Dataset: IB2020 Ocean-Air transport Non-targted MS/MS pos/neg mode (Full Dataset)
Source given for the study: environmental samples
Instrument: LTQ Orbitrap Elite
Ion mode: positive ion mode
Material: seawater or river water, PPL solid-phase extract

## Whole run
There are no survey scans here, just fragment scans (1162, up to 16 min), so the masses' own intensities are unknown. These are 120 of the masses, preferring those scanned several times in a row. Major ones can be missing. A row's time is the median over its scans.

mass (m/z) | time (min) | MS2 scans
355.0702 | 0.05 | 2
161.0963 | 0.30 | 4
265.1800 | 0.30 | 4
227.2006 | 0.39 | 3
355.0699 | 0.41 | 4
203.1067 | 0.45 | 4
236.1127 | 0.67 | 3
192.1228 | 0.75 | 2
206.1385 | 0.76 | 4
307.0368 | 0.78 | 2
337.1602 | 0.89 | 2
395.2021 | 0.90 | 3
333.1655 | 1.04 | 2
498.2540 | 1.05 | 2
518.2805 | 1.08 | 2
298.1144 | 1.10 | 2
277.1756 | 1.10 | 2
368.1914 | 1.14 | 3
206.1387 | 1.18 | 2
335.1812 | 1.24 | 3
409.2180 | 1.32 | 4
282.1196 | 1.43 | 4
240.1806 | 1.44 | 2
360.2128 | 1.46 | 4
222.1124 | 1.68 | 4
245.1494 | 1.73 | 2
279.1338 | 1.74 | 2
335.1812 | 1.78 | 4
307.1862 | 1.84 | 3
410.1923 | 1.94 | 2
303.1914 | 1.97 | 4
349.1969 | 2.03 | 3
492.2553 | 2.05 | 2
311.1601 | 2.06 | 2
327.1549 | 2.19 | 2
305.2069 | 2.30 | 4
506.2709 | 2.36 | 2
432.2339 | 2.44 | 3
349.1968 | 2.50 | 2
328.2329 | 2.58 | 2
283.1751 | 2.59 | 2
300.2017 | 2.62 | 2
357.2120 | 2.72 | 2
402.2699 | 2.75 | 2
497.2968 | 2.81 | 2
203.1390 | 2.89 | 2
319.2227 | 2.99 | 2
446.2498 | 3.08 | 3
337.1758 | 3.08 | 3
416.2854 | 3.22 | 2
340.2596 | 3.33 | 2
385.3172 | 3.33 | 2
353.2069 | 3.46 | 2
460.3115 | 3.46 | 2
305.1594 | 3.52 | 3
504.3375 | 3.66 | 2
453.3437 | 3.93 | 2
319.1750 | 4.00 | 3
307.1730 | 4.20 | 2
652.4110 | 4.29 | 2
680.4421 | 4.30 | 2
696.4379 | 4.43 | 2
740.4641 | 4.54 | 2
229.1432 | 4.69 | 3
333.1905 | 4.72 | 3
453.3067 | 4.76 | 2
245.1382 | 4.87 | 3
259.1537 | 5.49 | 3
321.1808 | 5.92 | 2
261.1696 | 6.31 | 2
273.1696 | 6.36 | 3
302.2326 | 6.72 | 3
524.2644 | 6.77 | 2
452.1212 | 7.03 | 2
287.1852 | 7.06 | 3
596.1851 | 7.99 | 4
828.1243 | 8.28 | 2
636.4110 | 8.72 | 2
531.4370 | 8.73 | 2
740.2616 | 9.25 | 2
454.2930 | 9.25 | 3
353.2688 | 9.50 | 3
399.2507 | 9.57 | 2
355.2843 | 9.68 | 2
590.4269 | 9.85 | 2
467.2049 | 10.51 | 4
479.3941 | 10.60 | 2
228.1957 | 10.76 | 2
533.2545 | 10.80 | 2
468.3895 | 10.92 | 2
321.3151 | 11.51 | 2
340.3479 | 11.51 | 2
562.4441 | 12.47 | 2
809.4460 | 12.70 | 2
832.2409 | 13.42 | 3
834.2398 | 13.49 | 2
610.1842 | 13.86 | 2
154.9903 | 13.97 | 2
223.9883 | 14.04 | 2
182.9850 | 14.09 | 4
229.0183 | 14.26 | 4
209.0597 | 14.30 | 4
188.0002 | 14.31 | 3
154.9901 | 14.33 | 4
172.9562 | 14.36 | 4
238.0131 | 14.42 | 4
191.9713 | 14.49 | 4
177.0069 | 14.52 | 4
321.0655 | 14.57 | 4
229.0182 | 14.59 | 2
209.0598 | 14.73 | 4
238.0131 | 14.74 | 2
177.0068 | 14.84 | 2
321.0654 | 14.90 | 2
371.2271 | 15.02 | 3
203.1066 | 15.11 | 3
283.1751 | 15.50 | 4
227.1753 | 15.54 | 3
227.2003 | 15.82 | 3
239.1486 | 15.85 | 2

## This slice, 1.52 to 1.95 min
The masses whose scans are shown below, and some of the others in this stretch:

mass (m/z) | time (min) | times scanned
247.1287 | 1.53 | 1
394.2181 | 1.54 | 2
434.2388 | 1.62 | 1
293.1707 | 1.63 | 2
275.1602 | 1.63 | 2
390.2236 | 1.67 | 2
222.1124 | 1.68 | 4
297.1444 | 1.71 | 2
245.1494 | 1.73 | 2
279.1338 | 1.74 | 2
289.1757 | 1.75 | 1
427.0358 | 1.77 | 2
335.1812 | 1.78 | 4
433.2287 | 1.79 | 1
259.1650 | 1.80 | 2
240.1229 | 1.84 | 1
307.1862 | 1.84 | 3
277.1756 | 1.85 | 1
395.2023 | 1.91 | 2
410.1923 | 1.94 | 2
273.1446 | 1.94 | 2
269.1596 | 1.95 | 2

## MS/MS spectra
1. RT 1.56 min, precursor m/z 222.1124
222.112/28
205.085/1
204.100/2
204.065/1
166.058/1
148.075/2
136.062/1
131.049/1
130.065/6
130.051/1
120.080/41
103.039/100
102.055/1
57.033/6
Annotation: Ion formula C12H16NO3+; adduct and structure open. Estimated probability 0.99.
Assigned peaks: m/z 57.033 C3H5O+; m/z 103.039 C4H7O3+; m/z 120.080 C8H10N+; m/z 130.065 C9H8N+; m/z 222.112 precursor

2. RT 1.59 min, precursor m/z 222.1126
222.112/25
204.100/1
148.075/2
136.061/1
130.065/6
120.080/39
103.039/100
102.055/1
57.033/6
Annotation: Ion formula C12H16NO3+; adduct and structure open. Estimated probability 0.99.
Assigned peaks: m/z 57.033 C3H5O+; m/z 103.039 C4H7O3+; m/z 120.080 C8H10N+; m/z 130.065 C9H8N+; m/z 222.112 precursor

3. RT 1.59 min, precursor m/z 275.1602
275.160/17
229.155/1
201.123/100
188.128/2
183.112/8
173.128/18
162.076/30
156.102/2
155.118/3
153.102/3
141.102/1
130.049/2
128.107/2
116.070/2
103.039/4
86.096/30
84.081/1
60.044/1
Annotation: Ion formula C12H23N2O5+; adduct and structure open. Estimated probability 1.00. Likely class: Carboxylic acids and derivatives.
Assigned peaks: m/z 86.096 C5H12N+; m/z 162.076 C6H12NO4+; m/z 173.128 C8H17N2O2+; m/z 183.112 C9H15N2O2+; m/z 201.123 C9H17N2O3+; m/z 275.160 precursor

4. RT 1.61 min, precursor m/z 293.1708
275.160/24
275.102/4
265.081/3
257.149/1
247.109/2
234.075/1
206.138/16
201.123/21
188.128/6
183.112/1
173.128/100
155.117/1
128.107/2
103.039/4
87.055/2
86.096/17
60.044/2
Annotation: Ion C12H25N2O6+, likely [M+H]+ of C12H24N2O6; structure open. Estimated probability 1.00. Likely class: Carboxylic acids and derivatives.
Assigned peaks: m/z 86.096 C5H12N+; m/z 103.039 C4H7O3+; m/z 173.128 C8H17N2O2+; m/z 188.128 C9H18NO3+; m/z 201.123 C9H17N2O3+; m/z 206.138 C9H20NO4+; m/z 275.160 C12H23N2O5+

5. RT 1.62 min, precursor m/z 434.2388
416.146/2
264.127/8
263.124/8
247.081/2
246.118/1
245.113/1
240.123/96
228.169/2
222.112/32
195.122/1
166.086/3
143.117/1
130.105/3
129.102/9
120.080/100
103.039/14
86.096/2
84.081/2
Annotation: Fragments with one fitting formula: 129.102 C6H13N2O+, 120.080 C8H10N+, 103.039 C4H7O3+. Possible markers: 120.080 (phenylalanine immonium).

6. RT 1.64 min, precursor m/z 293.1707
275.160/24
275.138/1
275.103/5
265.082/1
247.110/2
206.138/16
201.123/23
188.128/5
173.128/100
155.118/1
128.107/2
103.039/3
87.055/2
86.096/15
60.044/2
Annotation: Ion C12H25N2O6+, likely [M+H]+ of C12H24N2O6; structure open. Estimated probability 1.00. Likely class: Carboxylic acids and derivatives.
Assigned peaks: m/z 86.096 C5H12N+; m/z 173.128 C8H17N2O2+; m/z 188.128 C9H18NO3+; m/z 201.123 C9H17N2O3+; m/z 206.138 C9H20NO4+

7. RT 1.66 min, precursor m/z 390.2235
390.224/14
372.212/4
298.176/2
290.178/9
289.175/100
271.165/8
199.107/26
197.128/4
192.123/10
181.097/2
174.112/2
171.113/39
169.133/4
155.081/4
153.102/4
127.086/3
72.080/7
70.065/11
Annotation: Ion C17H32N3O7+, likely [M+H]+ of C17H31N3O7; structure open. Estimated probability 1.00. Likely class: Polypeptides.
Candidates for C17H31N3O7 [M+H]+, with the chance of each: CC(C)C(NC(=O)C1CCCN1C(=O)C(N)C(C)O)C(=O)OCC(O)CO (in silico): 0.20; none of these: 0.80
Assigned peaks: m/z 70.065 C4H8N+; m/z 72.080 C4H10N+; m/z 155.081 C7H11N2O2+; m/z 169.133 C9H17N2O+; m/z 171.113 C8H15N2O2+; m/z 192.123 C8H18NO4+; m/z 199.107 C9H15N2O3+; m/z 271.165 C13H23N2O4+; m/z 289.175 C13H25N2O5+; m/z 390.224 precursor

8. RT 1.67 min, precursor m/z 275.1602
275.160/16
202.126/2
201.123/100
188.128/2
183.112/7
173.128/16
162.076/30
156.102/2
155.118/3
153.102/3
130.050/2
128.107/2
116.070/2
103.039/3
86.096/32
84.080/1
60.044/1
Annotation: Appears at about the same time as scan 4, and together they fit one molecule, C12H24N2O6, as [M+H]+ there and [M+H-H2O]+ here. That would make the ion C12H23N2O5+.
Assigned peaks: m/z 86.096 C5H12N+; m/z 162.076 C6H12NO4+; m/z 173.128 C8H17N2O2+; m/z 183.112 C9H15N2O2+; m/z 201.123 C9H17N2O3+; m/z 275.160 precursor

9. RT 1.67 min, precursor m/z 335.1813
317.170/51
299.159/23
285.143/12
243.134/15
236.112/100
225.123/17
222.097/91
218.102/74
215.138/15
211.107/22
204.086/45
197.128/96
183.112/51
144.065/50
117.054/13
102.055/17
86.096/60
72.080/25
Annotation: Ion C14H27N2O7+, likely [M+H]+ of C14H26N2O7; structure open. Estimated probability 0.97.
Assigned peaks: m/z 72.080 C4H10N+; m/z 86.096 C5H12N+; m/z 102.055 C4H8NO2+; m/z 117.054 C5H9O3+; m/z 144.065 C6H10NO3+; m/z 183.112 C9H15N2O2+; m/z 197.128 C10H17N2O2+; m/z 204.086 C8H14NO5+; m/z 215.138 C10H19N2O3+; m/z 218.102 C9H16NO5+; m/z 222.097 C8H16NO6+; m/z 225.123 C11H17N2O3+; m/z 236.112 C9H18NO6+; m/z 243.134 C11H19N2O4+; m/z 285.143 C13H21N2O5+; m/z 299.159 C14H23N2O5+; m/z 317.170 C14H25N2O6+

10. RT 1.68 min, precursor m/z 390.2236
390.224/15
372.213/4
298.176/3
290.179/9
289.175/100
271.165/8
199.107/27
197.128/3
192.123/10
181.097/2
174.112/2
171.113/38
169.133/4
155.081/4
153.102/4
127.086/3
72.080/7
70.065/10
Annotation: Ion C17H32N3O7+, likely [M+H]+ of C17H31N3O7; structure open. Estimated probability 1.00. Likely class: Polypeptides.
Candidates for C17H31N3O7 [M+H]+, with the chance of each: CC(C)C(NC(=O)C1CCCN1C(=O)C(N)C(C)O)C(=O)OCC(O)CO (in silico): 0.20; none of these: 0.80
Assigned peaks: m/z 70.065 C4H8N+; m/z 72.080 C4H10N+; m/z 155.081 C7H11N2O2+; m/z 171.113 C8H15N2O2+; m/z 192.123 C8H18NO4+; m/z 199.107 C9H15N2O3+; m/z 271.165 C13H23N2O4+; m/z 289.175 C13H25N2O5+; m/z 390.224 precursor

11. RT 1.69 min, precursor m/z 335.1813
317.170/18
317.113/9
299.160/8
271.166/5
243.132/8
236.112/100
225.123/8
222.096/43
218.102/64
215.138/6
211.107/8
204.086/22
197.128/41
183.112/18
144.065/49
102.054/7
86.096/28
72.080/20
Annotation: Ion C14H27N2O7+, likely [M+H]+ of C14H26N2O7; structure open. Estimated probability 0.97. Likely class: Carboxylic acids and derivatives.
Assigned peaks: m/z 72.080 C4H10N+; m/z 86.096 C5H12N+; m/z 102.054 C4H8NO2+; m/z 144.065 C6H10NO3+; m/z 183.112 C9H15N2O2+; m/z 197.128 C10H17N2O2+; m/z 204.086 C8H14NO5+; m/z 215.138 C10H19N2O3+; m/z 218.102 C9H16NO5+; m/z 222.096 C8H16NO6+; m/z 225.123 C11H17N2O3+; m/z 236.112 C9H18NO6+; m/z 243.132 C11H19N2O4+; m/z 299.160 C14H23N2O5+; m/z 317.170 C14H25N2O6+

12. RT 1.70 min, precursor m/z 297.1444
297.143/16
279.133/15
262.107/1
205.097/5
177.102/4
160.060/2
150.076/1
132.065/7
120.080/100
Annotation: Ion C14H21N2O5+, likely [M+H]+ of C14H20N2O5; structure open. Estimated probability 0.99. Likely class: Carboxylic acids and derivatives.
Candidates for C14H20N2O5 [M+H]+, with the chance of each: NC(Cc1ccccc1)C(=O)NCC(=O)OCC(O)CO (in silico): 0.22; none of these: 0.78
Assigned peaks: m/z 120.080 C8H10N+; m/z 132.065 C5H10NO3+; m/z 205.097 C11H13N2O2+; m/z 279.133 C14H19N2O4+; m/z 297.143 precursor

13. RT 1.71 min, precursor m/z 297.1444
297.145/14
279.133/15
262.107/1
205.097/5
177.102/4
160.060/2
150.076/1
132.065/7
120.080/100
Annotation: Ion C14H21N2O5+, likely [M+H]+ of C14H20N2O5; structure open. Estimated probability 0.99.
Candidates for C14H20N2O5 [M+H]+, with the chance of each: NC(Cc1ccccc1)C(=O)NCC(=O)OCC(O)CO (in silico): 0.22; none of these: 0.78
Assigned peaks: m/z 120.080 C8H10N+; m/z 132.065 C5H10NO3+; m/z 205.097 C11H13N2O2+; m/z 279.133 C14H19N2O4+; m/z 297.145 precursor

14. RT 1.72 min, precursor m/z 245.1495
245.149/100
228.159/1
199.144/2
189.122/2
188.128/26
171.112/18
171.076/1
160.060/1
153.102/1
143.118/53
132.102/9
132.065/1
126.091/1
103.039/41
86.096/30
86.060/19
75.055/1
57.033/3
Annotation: Ion formula C11H21N2O4+; adduct and structure open. Estimated probability 0.99. Likely class: Carboxylic acids and derivatives.
Assigned peaks: m/z 57.033 C3H5O+; m/z 86.060 C4H8NO+; m/z 86.096 C5H12N+; m/z 103.039 C4H7O3+; m/z 132.102 C6H14NO2+; m/z 143.118 C7H15N2O+; m/z 171.112 C8H15N2O2+; m/z 188.128 C9H18NO3+; m/z 245.149 precursor

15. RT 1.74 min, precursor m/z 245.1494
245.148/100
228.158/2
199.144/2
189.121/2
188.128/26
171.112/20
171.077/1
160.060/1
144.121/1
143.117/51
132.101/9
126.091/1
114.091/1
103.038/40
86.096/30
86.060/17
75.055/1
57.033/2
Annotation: Ion formula C11H21N2O4+; adduct and structure open. Estimated probability 0.99. Likely class: Carboxylic acids and derivatives.
Assigned peaks: m/z 57.033 C3H5O+; m/z 86.060 C4H8NO+; m/z 86.096 C5H12N+; m/z 103.038 C4H7O3+; m/z 132.101 C6H14NO2+; m/z 143.117 C7H15N2O+; m/z 171.112 C8H15N2O2+; m/z 188.128 C9H18NO3+; m/z 199.144 C10H19N2O2+; m/z 245.148 precursor

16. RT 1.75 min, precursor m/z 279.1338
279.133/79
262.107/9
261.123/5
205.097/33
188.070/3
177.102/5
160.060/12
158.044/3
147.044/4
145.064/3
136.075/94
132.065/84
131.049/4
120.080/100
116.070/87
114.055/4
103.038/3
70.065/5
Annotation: Elutes with scan 12, and the two masses fit one molecule, C14H20N2O5, as [M+H]+ there and [M+H-H2O]+ here. The ion is then C14H19N2O4+.
Assigned peaks: m/z 70.065 C4H8N+; m/z 116.070 C5H10NO2+; m/z 120.080 C8H10N+; m/z 132.065 C5H10NO3+; m/z 136.075 C8H10NO+; m/z 160.060 C6H10NO4+; m/z 177.102 C10H13N2O+; m/z 205.097 C11H13N2O2+; m/z 261.123 C14H17N2O3+; m/z 262.107 C14H16NO4+; m/z 279.133 precursor

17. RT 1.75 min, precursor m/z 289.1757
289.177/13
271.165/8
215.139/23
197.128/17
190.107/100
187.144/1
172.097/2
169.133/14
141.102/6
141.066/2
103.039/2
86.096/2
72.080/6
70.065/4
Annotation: Ion formula C13H25N2O5+; adduct and structure open. Estimated probability 1.00. Likely class: Carboxylic acids and derivatives.
Assigned peaks: m/z 70.065 C4H8N+; m/z 72.080 C4H10N+; m/z 141.102 C7H13N2O+; m/z 169.133 C9H17N2O+; m/z 190.107 C8H16NO4+; m/z 197.128 C10H17N2O2+; m/z 215.139 C10H19N2O3+; m/z 271.165 C13H23N2O4+; m/z 289.177 precursor

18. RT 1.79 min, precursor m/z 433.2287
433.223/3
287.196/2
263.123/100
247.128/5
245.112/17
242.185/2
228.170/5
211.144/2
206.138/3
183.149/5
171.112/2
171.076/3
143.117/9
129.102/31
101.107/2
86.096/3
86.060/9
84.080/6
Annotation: Ion C18H33N4O8+, likely [M+H]+ of C18H32N4O8; structure open. Estimated probability 0.94. Likely class: Carboxylic acids and derivatives.
Assigned peaks: m/z 84.080 C5H10N+; m/z 86.060 C4H8NO+; m/z 129.102 C6H13N2O+; m/z 143.117 C7H15N2O+; m/z 183.149 C10H19N2O+; m/z 228.170 C11H22N3O2+; m/z 245.112 C10H17N2O5+; m/z 247.128 C10H19N2O5+; m/z 263.123 C10H19N2O6+; m/z 433.223 precursor

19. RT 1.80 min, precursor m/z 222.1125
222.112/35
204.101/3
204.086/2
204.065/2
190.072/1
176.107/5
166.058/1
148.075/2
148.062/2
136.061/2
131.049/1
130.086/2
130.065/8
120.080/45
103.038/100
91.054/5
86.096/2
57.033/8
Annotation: Ion formula C12H16NO3+; adduct and structure open. Estimated probability 0.99.
Assigned peaks: m/z 57.033 C3H5O+; m/z 91.054 C7H7+; m/z 103.038 C4H7O3+; m/z 120.080 C8H10N+; m/z 130.065 C9H8N+; m/z 176.107 C11H14NO+; m/z 222.112 precursor

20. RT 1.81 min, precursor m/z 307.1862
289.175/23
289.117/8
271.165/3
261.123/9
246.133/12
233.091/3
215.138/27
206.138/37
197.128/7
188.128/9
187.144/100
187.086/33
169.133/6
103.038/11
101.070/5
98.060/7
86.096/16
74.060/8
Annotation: Ion C13H27N2O6+, likely [M+H]+ of C13H26N2O6; structure open. Estimated probability 0.96. Likely class: Carboxylic acids and derivatives.
Assigned peaks: m/z 74.060 C3H8NO+; m/z 86.096 C5H12N+; m/z 98.060 C5H8NO+; m/z 101.070 C4H9N2O+; m/z 103.038 C4H7O3+; m/z 169.133 C9H17N2O+; m/z 187.144 C9H19N2O2+; m/z 188.128 C9H18NO3+; m/z 197.128 C10H17N2O2+; m/z 206.138 C9H20NO4+; m/z 215.138 C10H19N2O3+; m/z 246.133 C11H20NO5+; m/z 289.175 C13H25N2O5+

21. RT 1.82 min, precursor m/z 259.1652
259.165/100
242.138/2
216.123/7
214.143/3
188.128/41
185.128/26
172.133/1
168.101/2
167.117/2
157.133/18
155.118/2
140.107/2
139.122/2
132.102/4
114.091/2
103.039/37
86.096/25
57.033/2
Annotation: Ion formula C12H23N2O4+; adduct and structure open. Estimated probability 0.98. Likely class: Carboxylic acids and derivatives.
Assigned peaks: m/z 57.033 C3H5O+; m/z 86.096 C5H12N+; m/z 103.039 C4H7O3+; m/z 114.091 C6H12NO+; m/z 132.102 C6H14NO2+; m/z 139.122 C8H15N2+; m/z 140.107 C8H14NO+; m/z 155.118 C8H15N2O+; m/z 157.133 C8H17N2O+; m/z 167.117 C9H15N2O+; m/z 185.128 C9H17N2O2+; m/z 188.128 C9H18NO3+; m/z 214.143 C11H20NO3+; m/z 216.123 C10H18NO4+; m/z 242.138 C12H20NO4+; m/z 259.165 precursor

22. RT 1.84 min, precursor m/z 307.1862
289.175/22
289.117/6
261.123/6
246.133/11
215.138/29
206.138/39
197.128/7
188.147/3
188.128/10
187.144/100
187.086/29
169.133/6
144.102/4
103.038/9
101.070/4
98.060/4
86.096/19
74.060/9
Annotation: Ion C13H27N2O6+, likely [M+H]+ of C13H26N2O6; structure open. Estimated probability 0.96. Likely class: Carboxylic acids and derivatives.
Assigned peaks: m/z 74.060 C3H8NO+; m/z 86.096 C5H12N+; m/z 101.070 C4H9N2O+; m/z 103.038 C4H7O3+; m/z 169.133 C9H17N2O+; m/z 187.144 C9H19N2O2+; m/z 188.128 C9H18NO3+; m/z 197.128 C10H17N2O2+; m/z 206.138 C9H20NO4+; m/z 215.138 C10H19N2O3+; m/z 246.133 C11H20NO5+; m/z 289.175 C13H25N2O5+

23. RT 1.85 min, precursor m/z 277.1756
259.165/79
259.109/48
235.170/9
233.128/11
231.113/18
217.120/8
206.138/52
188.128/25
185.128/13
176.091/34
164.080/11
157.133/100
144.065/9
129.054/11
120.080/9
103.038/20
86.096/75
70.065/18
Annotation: Tentative composition C12H25N2O5+. Estimated probability 0.84. Likely class: Carboxylic acids and derivatives.
Assigned peaks: m/z 70.065 C4H8N+; m/z 86.096 C5H12N+; m/z 103.038 C4H7O3+; m/z 120.080 C8H10N+; m/z 129.054 C6H9O3+; m/z 144.065 C6H10NO3+; m/z 157.133 C8H17N2O+; m/z 176.091 C7H14NO4+; m/z 185.128 C9H17N2O2+; m/z 188.128 C9H18NO3+; m/z 206.138 C9H20NO4+; m/z 259.165 C12H23N2O4+

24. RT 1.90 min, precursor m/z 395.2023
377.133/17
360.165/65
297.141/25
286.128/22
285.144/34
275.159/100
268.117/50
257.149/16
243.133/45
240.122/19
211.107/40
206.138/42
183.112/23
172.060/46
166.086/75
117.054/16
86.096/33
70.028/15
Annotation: Ion C16H31N2O9+, likely [M+H]+ of C16H30N2O9; structure open. Estimated probability 0.97. Likely class: Carboxylic acids and derivatives.
Candidates for C16H30N2O9 [M+H]+, with the chance of each: CC(C)CC(NC(=O)C(N)CC(=O)OCC(O)CO)C(=O)OCC(O)CO (in silico): 0.10; none of these: 0.90
Assigned peaks: m/z 70.028 C3H4NO+; m/z 86.096 C5H12N+; m/z 117.054 C5H9O3+; m/z 166.086 C9H12NO2+; m/z 172.060 C7H10NO4+; m/z 183.112 C9H15N2O2+; m/z 206.138 C9H20NO4+; m/z 211.107 C10H15N2O3+; m/z 243.133 C11H19N2O4+; m/z 257.149 C12H21N2O4+; m/z 268.117 C13H18NO5+; m/z 275.159 C12H23N2O5+; m/z 285.144 C13H21N2O5+; m/z 286.128 C13H20NO6+; m/z 360.165 C16H26NO8+

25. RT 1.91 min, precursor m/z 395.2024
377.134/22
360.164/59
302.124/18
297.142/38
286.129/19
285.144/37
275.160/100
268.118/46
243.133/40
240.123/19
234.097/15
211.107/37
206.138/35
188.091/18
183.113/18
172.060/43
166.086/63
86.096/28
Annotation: Ion C16H31N2O9+, likely [M+H]+ of C16H30N2O9; structure open. Estimated probability 0.97. Likely class: Carboxylic acids and derivatives.
Candidates for C16H30N2O9 [M+H]+, with the chance of each: CC(C)CC(NC(=O)C(N)CC(=O)OCC(O)CO)C(=O)OCC(O)CO (in silico): 0.10; none of these: 0.90
Assigned peaks: m/z 86.096 C5H12N+; m/z 166.086 C9H12NO2+; m/z 172.060 C7H10NO4+; m/z 183.113 C9H15N2O2+; m/z 188.091 C8H14NO4+; m/z 206.138 C9H20NO4+; m/z 211.107 C10H15N2O3+; m/z 234.097 C9H16NO6+; m/z 243.133 C11H19N2O4+; m/z 268.118 C13H18NO5+; m/z 275.160 C12H23N2O5+; m/z 285.144 C13H21N2O5+; m/z 360.164 C16H26NO8+

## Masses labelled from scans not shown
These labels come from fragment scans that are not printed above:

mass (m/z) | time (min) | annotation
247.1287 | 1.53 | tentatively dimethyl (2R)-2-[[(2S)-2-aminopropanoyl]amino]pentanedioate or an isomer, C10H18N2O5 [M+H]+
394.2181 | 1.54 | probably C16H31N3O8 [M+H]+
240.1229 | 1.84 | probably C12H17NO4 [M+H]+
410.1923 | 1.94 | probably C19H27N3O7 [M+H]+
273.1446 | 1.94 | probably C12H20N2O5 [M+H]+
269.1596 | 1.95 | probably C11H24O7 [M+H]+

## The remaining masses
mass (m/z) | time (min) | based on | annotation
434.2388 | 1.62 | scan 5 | no label
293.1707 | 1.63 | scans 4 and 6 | probably C12H24N2O6 [M+H]+
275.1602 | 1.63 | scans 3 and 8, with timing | probably [M+H-H2O]+ of the molecule that gives 293.1707 (C12H24N2O6)
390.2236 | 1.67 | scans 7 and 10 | probably C17H31N3O7 [M+H]+
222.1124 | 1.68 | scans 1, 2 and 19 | C12H16NO3+
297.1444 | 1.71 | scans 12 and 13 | probably C14H20N2O5 [M+H]+
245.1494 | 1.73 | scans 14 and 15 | C11H21N2O4+
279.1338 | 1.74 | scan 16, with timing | probably [M+H-H2O]+ of the molecule that gives 297.1444 (C14H20N2O5)
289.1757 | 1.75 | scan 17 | C13H25N2O5+
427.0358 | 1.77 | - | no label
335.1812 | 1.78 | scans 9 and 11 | probably C14H26N2O7 [M+H]+
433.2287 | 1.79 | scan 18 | probably C18H32N4O8 [M+H]+
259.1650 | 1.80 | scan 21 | C12H23N2O4+
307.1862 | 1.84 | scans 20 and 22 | probably C13H26N2O6 [M+H]+
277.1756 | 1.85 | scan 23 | tentatively C12H25N2O5+
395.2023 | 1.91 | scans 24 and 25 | probably C16H30N2O9 [M+H]+

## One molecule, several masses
- At 1.63 min, 2 masses probably come from one molecule, C12H24N2O6: 293.1707 [M+H]+ and 275.1602 [M+H-H2O]+.
- At 1.71 min, 2 masses probably come from one molecule, C14H20N2O5: 297.1444 [M+H]+ and 279.1338 [M+H-H2O]+.